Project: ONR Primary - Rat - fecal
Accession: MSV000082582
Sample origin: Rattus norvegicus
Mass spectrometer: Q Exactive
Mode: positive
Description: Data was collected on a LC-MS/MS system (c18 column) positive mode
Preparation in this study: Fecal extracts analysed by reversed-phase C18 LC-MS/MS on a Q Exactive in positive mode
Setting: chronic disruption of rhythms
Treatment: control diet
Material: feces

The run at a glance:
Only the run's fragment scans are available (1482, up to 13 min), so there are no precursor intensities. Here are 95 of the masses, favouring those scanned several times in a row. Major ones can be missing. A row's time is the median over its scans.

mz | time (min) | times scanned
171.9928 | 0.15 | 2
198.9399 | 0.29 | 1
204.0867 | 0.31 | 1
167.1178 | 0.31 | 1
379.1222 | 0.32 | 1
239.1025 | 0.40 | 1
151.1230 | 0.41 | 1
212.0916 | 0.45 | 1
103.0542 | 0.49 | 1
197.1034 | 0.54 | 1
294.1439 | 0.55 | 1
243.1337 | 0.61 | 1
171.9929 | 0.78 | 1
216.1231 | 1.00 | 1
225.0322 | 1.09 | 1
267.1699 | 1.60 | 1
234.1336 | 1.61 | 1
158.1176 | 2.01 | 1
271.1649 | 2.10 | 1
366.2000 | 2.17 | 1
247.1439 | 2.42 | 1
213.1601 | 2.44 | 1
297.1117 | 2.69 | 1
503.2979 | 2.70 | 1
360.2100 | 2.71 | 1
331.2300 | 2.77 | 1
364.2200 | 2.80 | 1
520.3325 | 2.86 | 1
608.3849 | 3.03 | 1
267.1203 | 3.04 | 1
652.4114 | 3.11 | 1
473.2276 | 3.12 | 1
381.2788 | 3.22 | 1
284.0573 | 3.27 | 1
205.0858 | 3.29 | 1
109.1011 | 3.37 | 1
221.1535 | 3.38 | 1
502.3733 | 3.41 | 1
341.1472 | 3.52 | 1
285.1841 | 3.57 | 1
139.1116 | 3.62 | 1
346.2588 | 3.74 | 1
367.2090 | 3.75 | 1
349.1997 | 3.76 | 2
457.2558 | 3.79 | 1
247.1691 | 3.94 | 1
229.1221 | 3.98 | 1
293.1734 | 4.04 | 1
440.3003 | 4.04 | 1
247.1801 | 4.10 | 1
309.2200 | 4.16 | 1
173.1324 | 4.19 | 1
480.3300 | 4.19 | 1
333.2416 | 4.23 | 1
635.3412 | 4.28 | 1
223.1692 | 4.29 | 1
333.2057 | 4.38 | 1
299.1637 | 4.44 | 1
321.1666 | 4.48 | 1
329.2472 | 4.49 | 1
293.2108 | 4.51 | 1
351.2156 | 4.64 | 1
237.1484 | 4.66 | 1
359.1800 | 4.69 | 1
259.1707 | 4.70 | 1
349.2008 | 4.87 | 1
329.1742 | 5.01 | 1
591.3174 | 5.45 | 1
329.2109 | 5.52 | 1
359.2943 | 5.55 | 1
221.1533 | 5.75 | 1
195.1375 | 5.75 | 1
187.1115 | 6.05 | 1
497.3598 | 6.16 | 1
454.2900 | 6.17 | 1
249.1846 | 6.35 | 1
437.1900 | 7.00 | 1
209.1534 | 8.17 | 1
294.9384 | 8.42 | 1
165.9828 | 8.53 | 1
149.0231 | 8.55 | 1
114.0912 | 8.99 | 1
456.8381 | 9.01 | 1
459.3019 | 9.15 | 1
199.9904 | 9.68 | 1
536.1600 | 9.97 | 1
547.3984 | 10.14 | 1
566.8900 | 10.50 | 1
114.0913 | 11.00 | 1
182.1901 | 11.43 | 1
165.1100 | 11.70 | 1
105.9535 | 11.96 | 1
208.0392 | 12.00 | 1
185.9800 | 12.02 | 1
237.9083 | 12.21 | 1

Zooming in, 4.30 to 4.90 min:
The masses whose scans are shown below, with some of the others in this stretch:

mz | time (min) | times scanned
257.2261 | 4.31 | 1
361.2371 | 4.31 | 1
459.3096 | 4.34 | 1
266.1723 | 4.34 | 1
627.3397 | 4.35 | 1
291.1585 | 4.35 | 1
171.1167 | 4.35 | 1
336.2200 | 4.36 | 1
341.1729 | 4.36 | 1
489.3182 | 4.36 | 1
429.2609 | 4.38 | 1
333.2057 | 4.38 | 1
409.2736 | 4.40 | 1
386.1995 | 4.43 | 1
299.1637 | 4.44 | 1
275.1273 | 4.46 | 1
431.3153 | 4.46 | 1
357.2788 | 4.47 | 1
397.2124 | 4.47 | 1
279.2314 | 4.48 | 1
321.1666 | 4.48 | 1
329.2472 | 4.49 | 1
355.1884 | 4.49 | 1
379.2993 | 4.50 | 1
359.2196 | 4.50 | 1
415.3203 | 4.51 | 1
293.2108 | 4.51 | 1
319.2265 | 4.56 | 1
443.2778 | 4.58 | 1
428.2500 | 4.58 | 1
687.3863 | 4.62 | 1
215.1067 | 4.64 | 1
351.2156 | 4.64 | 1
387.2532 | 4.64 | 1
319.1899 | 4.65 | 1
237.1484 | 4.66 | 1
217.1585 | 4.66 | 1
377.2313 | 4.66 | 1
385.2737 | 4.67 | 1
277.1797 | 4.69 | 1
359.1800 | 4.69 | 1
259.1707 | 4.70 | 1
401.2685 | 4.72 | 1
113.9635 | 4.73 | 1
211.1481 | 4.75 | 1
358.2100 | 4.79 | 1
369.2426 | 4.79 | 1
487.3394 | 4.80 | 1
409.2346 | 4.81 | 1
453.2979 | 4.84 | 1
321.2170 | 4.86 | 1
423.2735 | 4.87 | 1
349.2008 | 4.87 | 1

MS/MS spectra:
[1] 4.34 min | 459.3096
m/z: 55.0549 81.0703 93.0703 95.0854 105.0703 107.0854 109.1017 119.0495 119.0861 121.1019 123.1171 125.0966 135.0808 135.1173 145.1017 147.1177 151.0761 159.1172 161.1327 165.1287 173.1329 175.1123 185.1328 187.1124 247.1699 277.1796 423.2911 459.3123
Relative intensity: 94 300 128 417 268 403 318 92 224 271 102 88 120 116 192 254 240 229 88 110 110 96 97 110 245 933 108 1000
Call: Tentative composition C28H43O5+.
Peaks:
  459.3123 = C28H43O5+ (precursor)
  423.2911 = C28H39O3+ (2 H2O lost)
  277.1796 = C17H25O3+
  247.1699 = C16H23O2+
  187.1124 = C13H15O+
  185.1328 = C14H17+
  175.1123 = C12H15O+
  173.1329 = C13H17+
  161.1327 = C12H17+
  159.1172 = C12H15+
  151.0761 = C9H11O2+
  147.1177 = C11H15+
  145.1017 = C11H13+
  135.1173 = C10H15+
  135.0808 = C9H11O+
  125.0966 = C8H13O+
  123.1171 = C9H15+
  121.1019 = C9H13+
  119.0861 = C9H11+
  119.0495 = C8H7O+
  109.1017 = C8H13+
  107.0854 = C8H11+
  105.0703 = C8H9+
  95.0854 = C7H11+
  93.0703 = C7H9+
  81.0703 = C6H9+
  55.0549 = C4H7+

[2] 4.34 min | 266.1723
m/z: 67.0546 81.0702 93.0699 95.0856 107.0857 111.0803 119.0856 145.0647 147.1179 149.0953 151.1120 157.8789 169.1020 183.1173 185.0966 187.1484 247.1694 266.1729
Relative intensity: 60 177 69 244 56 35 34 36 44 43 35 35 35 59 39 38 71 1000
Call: C13H25NNaO3+; most likely C13H25NO3 as [M+Na]+. No structure assigned. Class: Carboxylic acids and derivatives. Another ion of the same compound would help confirm this.
Peaks:
  266.1729 = C13H25NNaO3+ (precursor)
  151.1120 = C10H15O+
  149.0953 = C10H13O+
  147.1179 = C11H15+
  119.0856 = C9H11+
  111.0803 = C7H11O+
  107.0857 = C8H11+
  95.0856 = C7H11+
  93.0699 = C7H9+
  81.0702 = C6H9+
  67.0546 = C5H7+

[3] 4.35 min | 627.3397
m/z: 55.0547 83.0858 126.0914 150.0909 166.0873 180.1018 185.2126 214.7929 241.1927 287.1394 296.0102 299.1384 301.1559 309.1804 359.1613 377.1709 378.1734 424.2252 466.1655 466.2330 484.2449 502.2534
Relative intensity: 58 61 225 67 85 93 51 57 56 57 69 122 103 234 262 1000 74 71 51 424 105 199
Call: Tentative composition C33H47N4O8+.
Peaks:
  502.2534 = C26H36N3O7+
  484.2449 = C26H34N3O6+
  466.2330 = C26H32N3O5+
  377.1709 = C19H25N2O6+
  359.1613 = C19H23N2O5+
  309.1804 = C16H25N2O4+
  301.1559 = C17H21N2O3+
  299.1384 = C17H19N2O3+
  287.1394 = C16H19N2O3+
  180.1018 = C10H14NO2+
  166.0873 = C9H12NO2+
  150.0909 = C9H12NO+
  126.0914 = C7H12NO+
  83.0858 = C6H11+
  55.0547 = C4H7+

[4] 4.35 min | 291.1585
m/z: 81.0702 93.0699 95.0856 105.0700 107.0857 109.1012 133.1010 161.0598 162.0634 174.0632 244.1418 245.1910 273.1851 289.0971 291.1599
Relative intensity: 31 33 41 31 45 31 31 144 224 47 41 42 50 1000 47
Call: Ion formula C17H23O4+; adduct and structure open. This scan alone may not settle the call. Some main peaks are unassigned, so the spectrum may be mixed.

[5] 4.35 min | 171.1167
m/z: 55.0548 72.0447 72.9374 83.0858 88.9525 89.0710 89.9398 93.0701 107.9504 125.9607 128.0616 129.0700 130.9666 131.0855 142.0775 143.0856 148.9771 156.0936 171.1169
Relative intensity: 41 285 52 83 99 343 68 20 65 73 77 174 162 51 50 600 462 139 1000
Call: Tentative composition C13H15+. May be an in-source fragment.

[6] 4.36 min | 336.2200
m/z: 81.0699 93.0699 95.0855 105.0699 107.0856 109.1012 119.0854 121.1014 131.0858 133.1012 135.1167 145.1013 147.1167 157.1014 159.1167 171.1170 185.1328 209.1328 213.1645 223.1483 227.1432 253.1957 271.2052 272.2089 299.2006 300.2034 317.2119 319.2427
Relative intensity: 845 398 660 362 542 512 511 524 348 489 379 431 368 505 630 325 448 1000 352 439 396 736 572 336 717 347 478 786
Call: Reads as calcium adduct ion (CaC18H34NO2+).

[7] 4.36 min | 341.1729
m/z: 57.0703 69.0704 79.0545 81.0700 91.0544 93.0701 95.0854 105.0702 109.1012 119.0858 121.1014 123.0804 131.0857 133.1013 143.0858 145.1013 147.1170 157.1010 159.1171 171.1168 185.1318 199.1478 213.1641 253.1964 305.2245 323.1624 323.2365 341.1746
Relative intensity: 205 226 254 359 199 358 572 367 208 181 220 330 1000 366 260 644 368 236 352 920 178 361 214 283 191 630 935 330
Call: Tentative composition C21H25O4+.
Peaks:
  341.1746 = C21H25O4+ (precursor)
  213.1641 = C16H21+
  199.1478 = C15H19+
  185.1318 = C14H17+
  171.1168 = C13H15+
  159.1171 = C12H15+
  157.1010 = C12H13+
  147.1170 = C11H15+
  145.1013 = C11H13+
  143.0858 = C11H11+
  133.1013 = C10H13+
  131.0857 = C10H11+
  123.0804 = C8H11O+
  121.1014 = C9H13+
  119.0858 = C9H11+
  109.1012 = C8H13+
  105.0702 = C8H9+
  95.0854 = C7H11+
  93.0701 = C7H9+
  91.0544 = C7H7+
  81.0700 = C6H9+
  79.0545 = C6H7+
  69.0704 = C5H9+
  57.0703 = C4H9+

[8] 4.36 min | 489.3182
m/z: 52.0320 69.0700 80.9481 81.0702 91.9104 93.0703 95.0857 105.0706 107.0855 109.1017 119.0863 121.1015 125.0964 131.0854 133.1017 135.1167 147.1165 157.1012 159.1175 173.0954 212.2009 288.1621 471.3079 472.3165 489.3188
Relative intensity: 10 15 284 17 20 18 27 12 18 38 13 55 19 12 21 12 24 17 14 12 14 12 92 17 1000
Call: C27H46NaO6+; most likely C27H46O6 as [M+Na]+. No structure assigned.

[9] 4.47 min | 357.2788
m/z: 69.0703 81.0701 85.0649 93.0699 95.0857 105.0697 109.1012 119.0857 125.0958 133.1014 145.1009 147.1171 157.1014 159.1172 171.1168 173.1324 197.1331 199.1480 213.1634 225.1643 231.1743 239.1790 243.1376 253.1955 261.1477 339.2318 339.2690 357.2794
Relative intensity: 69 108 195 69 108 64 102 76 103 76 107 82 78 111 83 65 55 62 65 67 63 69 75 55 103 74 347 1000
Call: Ion formula C24H37O2+; adduct and structure open.
Peaks:
  357.2794 = C24H37O2+ (precursor)
  339.2690 = C24H35O+ (H2O lost)
  253.1955 = C19H25+
  243.1376 = C16H19O2+
  239.1790 = C18H23+
  231.1743 = C16H23O+
  225.1643 = C17H21+
  213.1634 = C16H21+
  199.1480 = C15H19+
  197.1331 = C15H17+
  173.1324 = C13H17+
  171.1168 = C13H15+
  159.1172 = C12H15+
  157.1014 = C12H13+
  147.1171 = C11H15+
  145.1009 = C11H13+
  133.1014 = C10H13+
  125.0958 = C8H13O+
  119.0857 = C9H11+
  109.1012 = C8H13+
  105.0697 = C8H9+
  95.0857 = C7H11+
  93.0699 = C7H9+
  85.0649 = C5H9O+
  81.0701 = C6H9+
  69.0703 = C5H9+

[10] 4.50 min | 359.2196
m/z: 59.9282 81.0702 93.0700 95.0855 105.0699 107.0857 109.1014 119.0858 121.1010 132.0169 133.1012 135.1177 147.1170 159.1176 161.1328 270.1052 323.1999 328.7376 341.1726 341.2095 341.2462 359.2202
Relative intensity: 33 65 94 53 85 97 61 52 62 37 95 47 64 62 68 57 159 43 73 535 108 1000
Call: C20H32NaO4+; most likely C20H32O4 as [M+Na]+. No structure assigned.
Peaks:
  359.2202 = C20H32NaO4+ (precursor)
  341.2095 = C20H30NaO3+ (H2O lost)
  161.1328 = C12H17+
  159.1176 = C12H15+
  147.1170 = C11H15+
  135.1177 = C10H15+
  133.1012 = C10H13+
  121.1010 = C9H13+
  119.0858 = C9H11+
  109.1014 = C8H13+
  107.0857 = C8H11+
  105.0699 = C8H9+
  95.0855 = C7H11+
  93.0700 = C7H9+
  81.0702 = C6H9+
Ranked candidates for C20H32O4 [M+Na]+:
  37% Prostaglandin A1, CCCCCC(O)C=CC1C=CC(=O)C1CCCCCCC(=O)O
  4% CC(C)=CCCC(=CCCC(C)=CCCC(=CCO)CO)C(=O)O
  59% none of these

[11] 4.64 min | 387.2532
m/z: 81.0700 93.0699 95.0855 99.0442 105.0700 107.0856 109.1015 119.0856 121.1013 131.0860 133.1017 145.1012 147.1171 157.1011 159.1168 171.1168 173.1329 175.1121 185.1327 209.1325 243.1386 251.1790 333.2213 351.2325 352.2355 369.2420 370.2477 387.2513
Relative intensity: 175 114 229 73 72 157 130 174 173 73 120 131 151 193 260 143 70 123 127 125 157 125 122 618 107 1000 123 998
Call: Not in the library, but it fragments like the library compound (CC(CCC(=O)O)C1CCC2C3CC(=O)C4CC(O)CCC4(C)C3CCC12C) offset by -4.0313 = -H4. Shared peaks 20, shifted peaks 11. Likely C24H34O4, observed as [M+H]+. The scaffold is a hypothesis.
Peaks:
  387.2513 = C24H35O4+ (precursor)
  369.2420 = C24H33O3+ (H2O lost)
  351.2325 = C24H31O2+ (2 H2O lost)
  333.2213 = C24H29O+ (3 H2O lost)
  209.1325 = C16H17+
  185.1327 = C14H17+
  175.1121 = C12H15O+
  173.1329 = C13H17+
  171.1168 = C13H15+
  159.1168 = C12H15+
  157.1011 = C12H13+
  147.1171 = C11H15+
  145.1012 = C11H13+
  133.1017 = C10H13+
  131.0860 = C10H11+
  121.1013 = C9H13+
  119.0856 = C9H11+
  109.1015 = C8H13+
  107.0856 = C8H11+
  105.0700 = C8H9+
  95.0855 = C7H11+
  93.0699 = C7H9+
  81.0700 = C6H9+

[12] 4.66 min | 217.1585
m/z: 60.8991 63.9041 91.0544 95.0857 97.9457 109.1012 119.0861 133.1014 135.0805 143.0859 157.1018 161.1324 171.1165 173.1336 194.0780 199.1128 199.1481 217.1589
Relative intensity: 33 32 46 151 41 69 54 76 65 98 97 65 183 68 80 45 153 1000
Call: Ion formula C15H21O+; adduct and structure open.
Peaks:
  217.1589 = C15H21O+ (precursor)
  199.1481 = C15H19+ (H2O lost)
  173.1336 = C13H17+ (C2H4O lost)
  171.1165 = C13H15+ (C2H6O lost)
  161.1324 = C12H17+ (C3H4O lost)
  157.1018 = C12H13+ (C3H8O lost)
  143.0859 = C11H11+ (C4H10O lost)
  135.0805 = C9H11O+ (C6H10 lost)
  133.1014 = C10H13+ (C5H8O lost)
  119.0861 = C9H11+ (C6H10O lost)
  109.1012 = C8H13+
  95.0857 = C7H11+
  91.0544 = C7H7+

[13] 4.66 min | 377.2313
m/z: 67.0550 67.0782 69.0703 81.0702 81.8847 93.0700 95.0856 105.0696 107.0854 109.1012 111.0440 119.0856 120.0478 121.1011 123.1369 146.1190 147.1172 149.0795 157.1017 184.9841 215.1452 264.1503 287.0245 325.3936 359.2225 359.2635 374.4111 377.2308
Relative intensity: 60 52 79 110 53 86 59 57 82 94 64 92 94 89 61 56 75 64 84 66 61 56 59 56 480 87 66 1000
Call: Ion formula C22H33O5+; adduct and structure open.
Peaks:
  377.2308 = C22H33O5+ (precursor)
  359.2225 = C22H31O4+ (H2O lost)
  264.1503 = C19H20O+•
  157.1017 = C12H13+
  147.1172 = C11H15+
  121.1011 = C9H13+
  119.0856 = C9H11+
  111.0440 = C6H7O2+
  109.1012 = C8H13+
  107.0854 = C8H11+
  105.0696 = C8H9+
  95.0856 = C7H11+
  93.0700 = C7H9+
  81.0702 = C6H9+
  69.0703 = C5H9+
  67.0550 = C5H7+

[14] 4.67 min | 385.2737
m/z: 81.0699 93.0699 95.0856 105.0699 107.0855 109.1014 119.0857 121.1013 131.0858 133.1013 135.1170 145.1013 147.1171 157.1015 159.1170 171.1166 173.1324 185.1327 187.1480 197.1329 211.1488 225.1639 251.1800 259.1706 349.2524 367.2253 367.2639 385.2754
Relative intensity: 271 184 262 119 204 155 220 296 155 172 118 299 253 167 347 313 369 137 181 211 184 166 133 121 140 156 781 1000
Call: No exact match. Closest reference: Muricholic acid, CC(CCC(=O)O)C1CCC2C3C(O)C(O)C4CC(O)CCC4(C)C3CCC12C ([M+H-2H2O]+ 373.2737), shifted by +12.0000 (+C). (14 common, 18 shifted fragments) Ion formula C25H37O3+. The formula is firmer than the structure.
Peaks:
  385.2754 = C25H37O3+ (precursor)
  367.2639 = C25H35O2+ (H2O lost)
  349.2524 = C25H33O+ (2 H2O lost)
  225.1639 = C17H21+
  211.1488 = C16H19+
  197.1329 = C15H17+
  187.1480 = C14H19+
  185.1327 = C14H17+
  173.1324 = C13H17+
  171.1166 = C13H15+
  159.1170 = C12H15+
  157.1015 = C12H13+
  147.1171 = C11H15+
  145.1013 = C11H13+
  135.1170 = C10H15+
  133.1013 = C10H13+
  131.0858 = C10H11+
  121.1013 = C9H13+
  119.0857 = C9H11+
  109.1014 = C8H13+
  107.0855 = C8H11+
  105.0699 = C8H9+
  95.0856 = C7H11+
  93.0699 = C7H9+
  81.0699 = C6H9+

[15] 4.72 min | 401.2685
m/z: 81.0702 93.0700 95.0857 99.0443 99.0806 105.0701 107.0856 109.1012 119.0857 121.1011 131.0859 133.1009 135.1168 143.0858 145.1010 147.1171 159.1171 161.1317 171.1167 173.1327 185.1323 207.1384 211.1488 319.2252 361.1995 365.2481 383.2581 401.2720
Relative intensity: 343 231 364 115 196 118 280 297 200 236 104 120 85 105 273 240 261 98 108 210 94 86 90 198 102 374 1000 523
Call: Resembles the [M+H-H2O]+ spectrum of 9-acetyl-17-hydroxy-10,14-dimethyl-20-oxahexacyclo[11.9.0.0<2,10>.0<4,9>.0<14, 19>.0<19,21>]docosane (CC(=O)C12CCCCC1CC1C3CC4OC45CC(O)CCC5(C)C3CCC12C, m/z 369.2788); the precursor differs by +O2. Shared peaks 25, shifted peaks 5. That gives C25H37O4+. Treat the relationship as a lead only.
Peaks:
  401.2720 = C25H37O4+ (precursor)
  383.2581 = C25H35O3+ (H2O lost)
  365.2481 = C25H33O2+ (2 H2O lost)
  211.1488 = C16H19+
  207.1384 = C13H19O2+
  185.1323 = C14H17+
  173.1327 = C13H17+
  171.1167 = C13H15+
  161.1317 = C12H17+
  159.1171 = C12H15+
  147.1171 = C11H15+
  145.1010 = C11H13+
  143.0858 = C11H11+
  135.1168 = C10H15+
  133.1009 = C10H13+
  131.0859 = C10H11+
  121.1011 = C9H13+
  119.0857 = C9H11+
  109.1012 = C8H13+
  107.0856 = C8H11+
  105.0701 = C8H9+
  99.0443 = C5H7O2+
  95.0857 = C7H11+
  93.0700 = C7H9+
  81.0702 = C6H9+

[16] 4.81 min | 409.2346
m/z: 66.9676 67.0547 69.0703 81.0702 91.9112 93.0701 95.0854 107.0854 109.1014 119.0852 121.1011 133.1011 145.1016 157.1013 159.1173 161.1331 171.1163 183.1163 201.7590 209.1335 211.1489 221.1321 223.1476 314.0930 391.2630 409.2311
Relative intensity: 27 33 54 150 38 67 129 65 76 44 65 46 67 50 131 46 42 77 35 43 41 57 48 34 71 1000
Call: Low-mass fragments fit 171.1163 C13H15+, 161.1331 C12H17+, 159.1173 C12H15+, 157.1013 C12H13+, 145.1016 C11H13+, 133.1011 C10H13+, 121.1011 C9H13+, 119.0852 C9H11+, 109.1014 C8H13+, 107.0854 C8H11+, 95.0854 C7H11+, 93.0701 C7H9+, 81.0702 C6H9+, 69.0703 C5H9+, 67.0547 C5H7+. Tentative formulas, best first: C19H38O7P+, score 0.50. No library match.

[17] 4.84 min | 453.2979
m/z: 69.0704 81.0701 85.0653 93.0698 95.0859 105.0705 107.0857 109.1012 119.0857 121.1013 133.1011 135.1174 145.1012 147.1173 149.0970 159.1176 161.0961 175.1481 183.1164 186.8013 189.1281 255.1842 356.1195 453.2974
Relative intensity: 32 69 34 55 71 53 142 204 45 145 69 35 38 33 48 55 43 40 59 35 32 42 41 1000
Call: Ion formula C27H42NaO4+; adduct and structure open. Another ion of the same compound would help confirm this.
Peaks:
  453.2974 = C27H42NaO4+ (precursor)
  189.1281 = C13H17O+
  183.1164 = C14H15+
  175.1481 = C13H19+
  161.0961 = C11H13O+
  159.1176 = C12H15+
  149.0970 = C10H13O+
  147.1173 = C11H15+
  145.1012 = C11H13+
  135.1174 = C10H15+
  133.1011 = C10H13+
  121.1013 = C9H13+
  119.0857 = C9H11+
  109.1012 = C8H13+
  107.0857 = C8H11+
  105.0705 = C8H9+
  95.0859 = C7H11+
  93.0698 = C7H9+
  85.0653 = C5H9O+
  81.0701 = C6H9+
  69.0704 = C5H9+

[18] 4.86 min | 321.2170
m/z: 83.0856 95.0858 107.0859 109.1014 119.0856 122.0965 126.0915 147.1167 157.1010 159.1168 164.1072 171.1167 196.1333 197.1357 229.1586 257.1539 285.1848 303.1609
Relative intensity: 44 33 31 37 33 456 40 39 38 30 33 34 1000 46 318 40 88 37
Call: C18H29N2O3+; most likely C18H28N2O3 as [M+H]+. No structure assigned. This scan alone may not settle the call.
Peaks:
  257.1539 = C17H21O2+
  229.1586 = C16H21O+ (C2H8N2O2 lost)
  196.1333 = C11H18NO2+
  122.0965 = C8H12N+
  83.0856 = C6H11+

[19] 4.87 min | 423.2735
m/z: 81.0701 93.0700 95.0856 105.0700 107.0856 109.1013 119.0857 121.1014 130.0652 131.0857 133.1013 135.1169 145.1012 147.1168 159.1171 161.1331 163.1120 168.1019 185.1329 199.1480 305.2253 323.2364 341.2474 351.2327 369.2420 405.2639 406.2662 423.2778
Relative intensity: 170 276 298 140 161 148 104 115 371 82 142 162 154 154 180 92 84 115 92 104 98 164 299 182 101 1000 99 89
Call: C24H39O6+; most likely C24H38O6 as [M+H]+. No structure assigned. This scan alone may not settle the call.
Peaks:
  423.2778 = C24H39O6+ (precursor)
  405.2639 = C24H37O5+ (H2O lost)
  369.2420 = C24H33O3+ (3 H2O lost)
  351.2327 = C24H31O2+
  341.2474 = C23H33O2+
  323.2364 = C23H31O+
  199.1480 = C15H19+
  185.1329 = C14H17+
  163.1120 = C11H15O+
  161.1331 = C12H17+
  159.1171 = C12H15+
  147.1168 = C11H15+
  145.1012 = C11H13+
  135.1169 = C10H15+
  133.1013 = C10H13+
  131.0857 = C10H11+
  121.1014 = C9H13+
  119.0857 = C9H11+
  109.1013 = C8H13+
  107.0856 = C8H11+
  105.0700 = C8H9+
  95.0856 = C7H11+
  93.0700 = C7H9+
  81.0701 = C6H9+

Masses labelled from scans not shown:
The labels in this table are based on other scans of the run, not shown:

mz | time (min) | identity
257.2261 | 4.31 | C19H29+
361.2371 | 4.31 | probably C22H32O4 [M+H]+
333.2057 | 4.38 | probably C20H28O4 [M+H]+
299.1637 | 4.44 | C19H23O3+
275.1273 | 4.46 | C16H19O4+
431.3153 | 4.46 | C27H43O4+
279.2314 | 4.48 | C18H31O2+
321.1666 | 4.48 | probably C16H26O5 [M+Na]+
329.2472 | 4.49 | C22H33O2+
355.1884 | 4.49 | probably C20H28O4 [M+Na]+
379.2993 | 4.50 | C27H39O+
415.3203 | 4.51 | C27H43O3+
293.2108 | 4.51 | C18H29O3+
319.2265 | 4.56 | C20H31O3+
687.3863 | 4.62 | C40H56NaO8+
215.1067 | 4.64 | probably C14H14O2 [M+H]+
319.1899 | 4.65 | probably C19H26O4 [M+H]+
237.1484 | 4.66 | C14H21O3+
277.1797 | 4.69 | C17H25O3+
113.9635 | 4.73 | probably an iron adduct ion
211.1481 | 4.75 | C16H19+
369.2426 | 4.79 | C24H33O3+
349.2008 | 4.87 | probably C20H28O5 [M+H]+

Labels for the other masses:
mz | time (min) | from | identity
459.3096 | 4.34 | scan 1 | tentatively C28H43O5+
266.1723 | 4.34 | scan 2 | probably C13H25NO3 [M+Na]+
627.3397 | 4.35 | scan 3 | tentatively C33H47N4O8+
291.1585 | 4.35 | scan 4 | probably C17H23O4+ (the spectrum may be mixed)
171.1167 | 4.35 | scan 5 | tentatively C13H15+
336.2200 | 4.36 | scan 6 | probably a calcium adduct ion
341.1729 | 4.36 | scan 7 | tentatively C21H25O4+
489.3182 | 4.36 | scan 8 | probably C27H46O6 [M+Na]+
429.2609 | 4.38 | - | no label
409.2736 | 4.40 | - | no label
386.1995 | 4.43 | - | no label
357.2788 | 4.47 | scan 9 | C24H37O2+
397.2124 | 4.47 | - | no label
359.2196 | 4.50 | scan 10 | probably C20H32O4 [M+Na]+
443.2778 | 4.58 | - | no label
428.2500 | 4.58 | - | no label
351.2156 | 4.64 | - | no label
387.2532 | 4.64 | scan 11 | probably C24H34O4 [M+H]+
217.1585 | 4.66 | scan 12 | C15H21O+
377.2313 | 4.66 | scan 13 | C22H33O5+
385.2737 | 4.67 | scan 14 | C25H37O3+
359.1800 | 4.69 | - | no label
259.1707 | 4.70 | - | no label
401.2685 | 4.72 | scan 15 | C25H37O4+
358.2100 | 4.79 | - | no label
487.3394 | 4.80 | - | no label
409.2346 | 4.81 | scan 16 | no label
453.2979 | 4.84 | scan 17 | probably C27H42NaO4+
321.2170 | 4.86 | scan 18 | probably C18H28N2O3 [M+H]+
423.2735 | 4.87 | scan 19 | probably C24H38O6 [M+H]+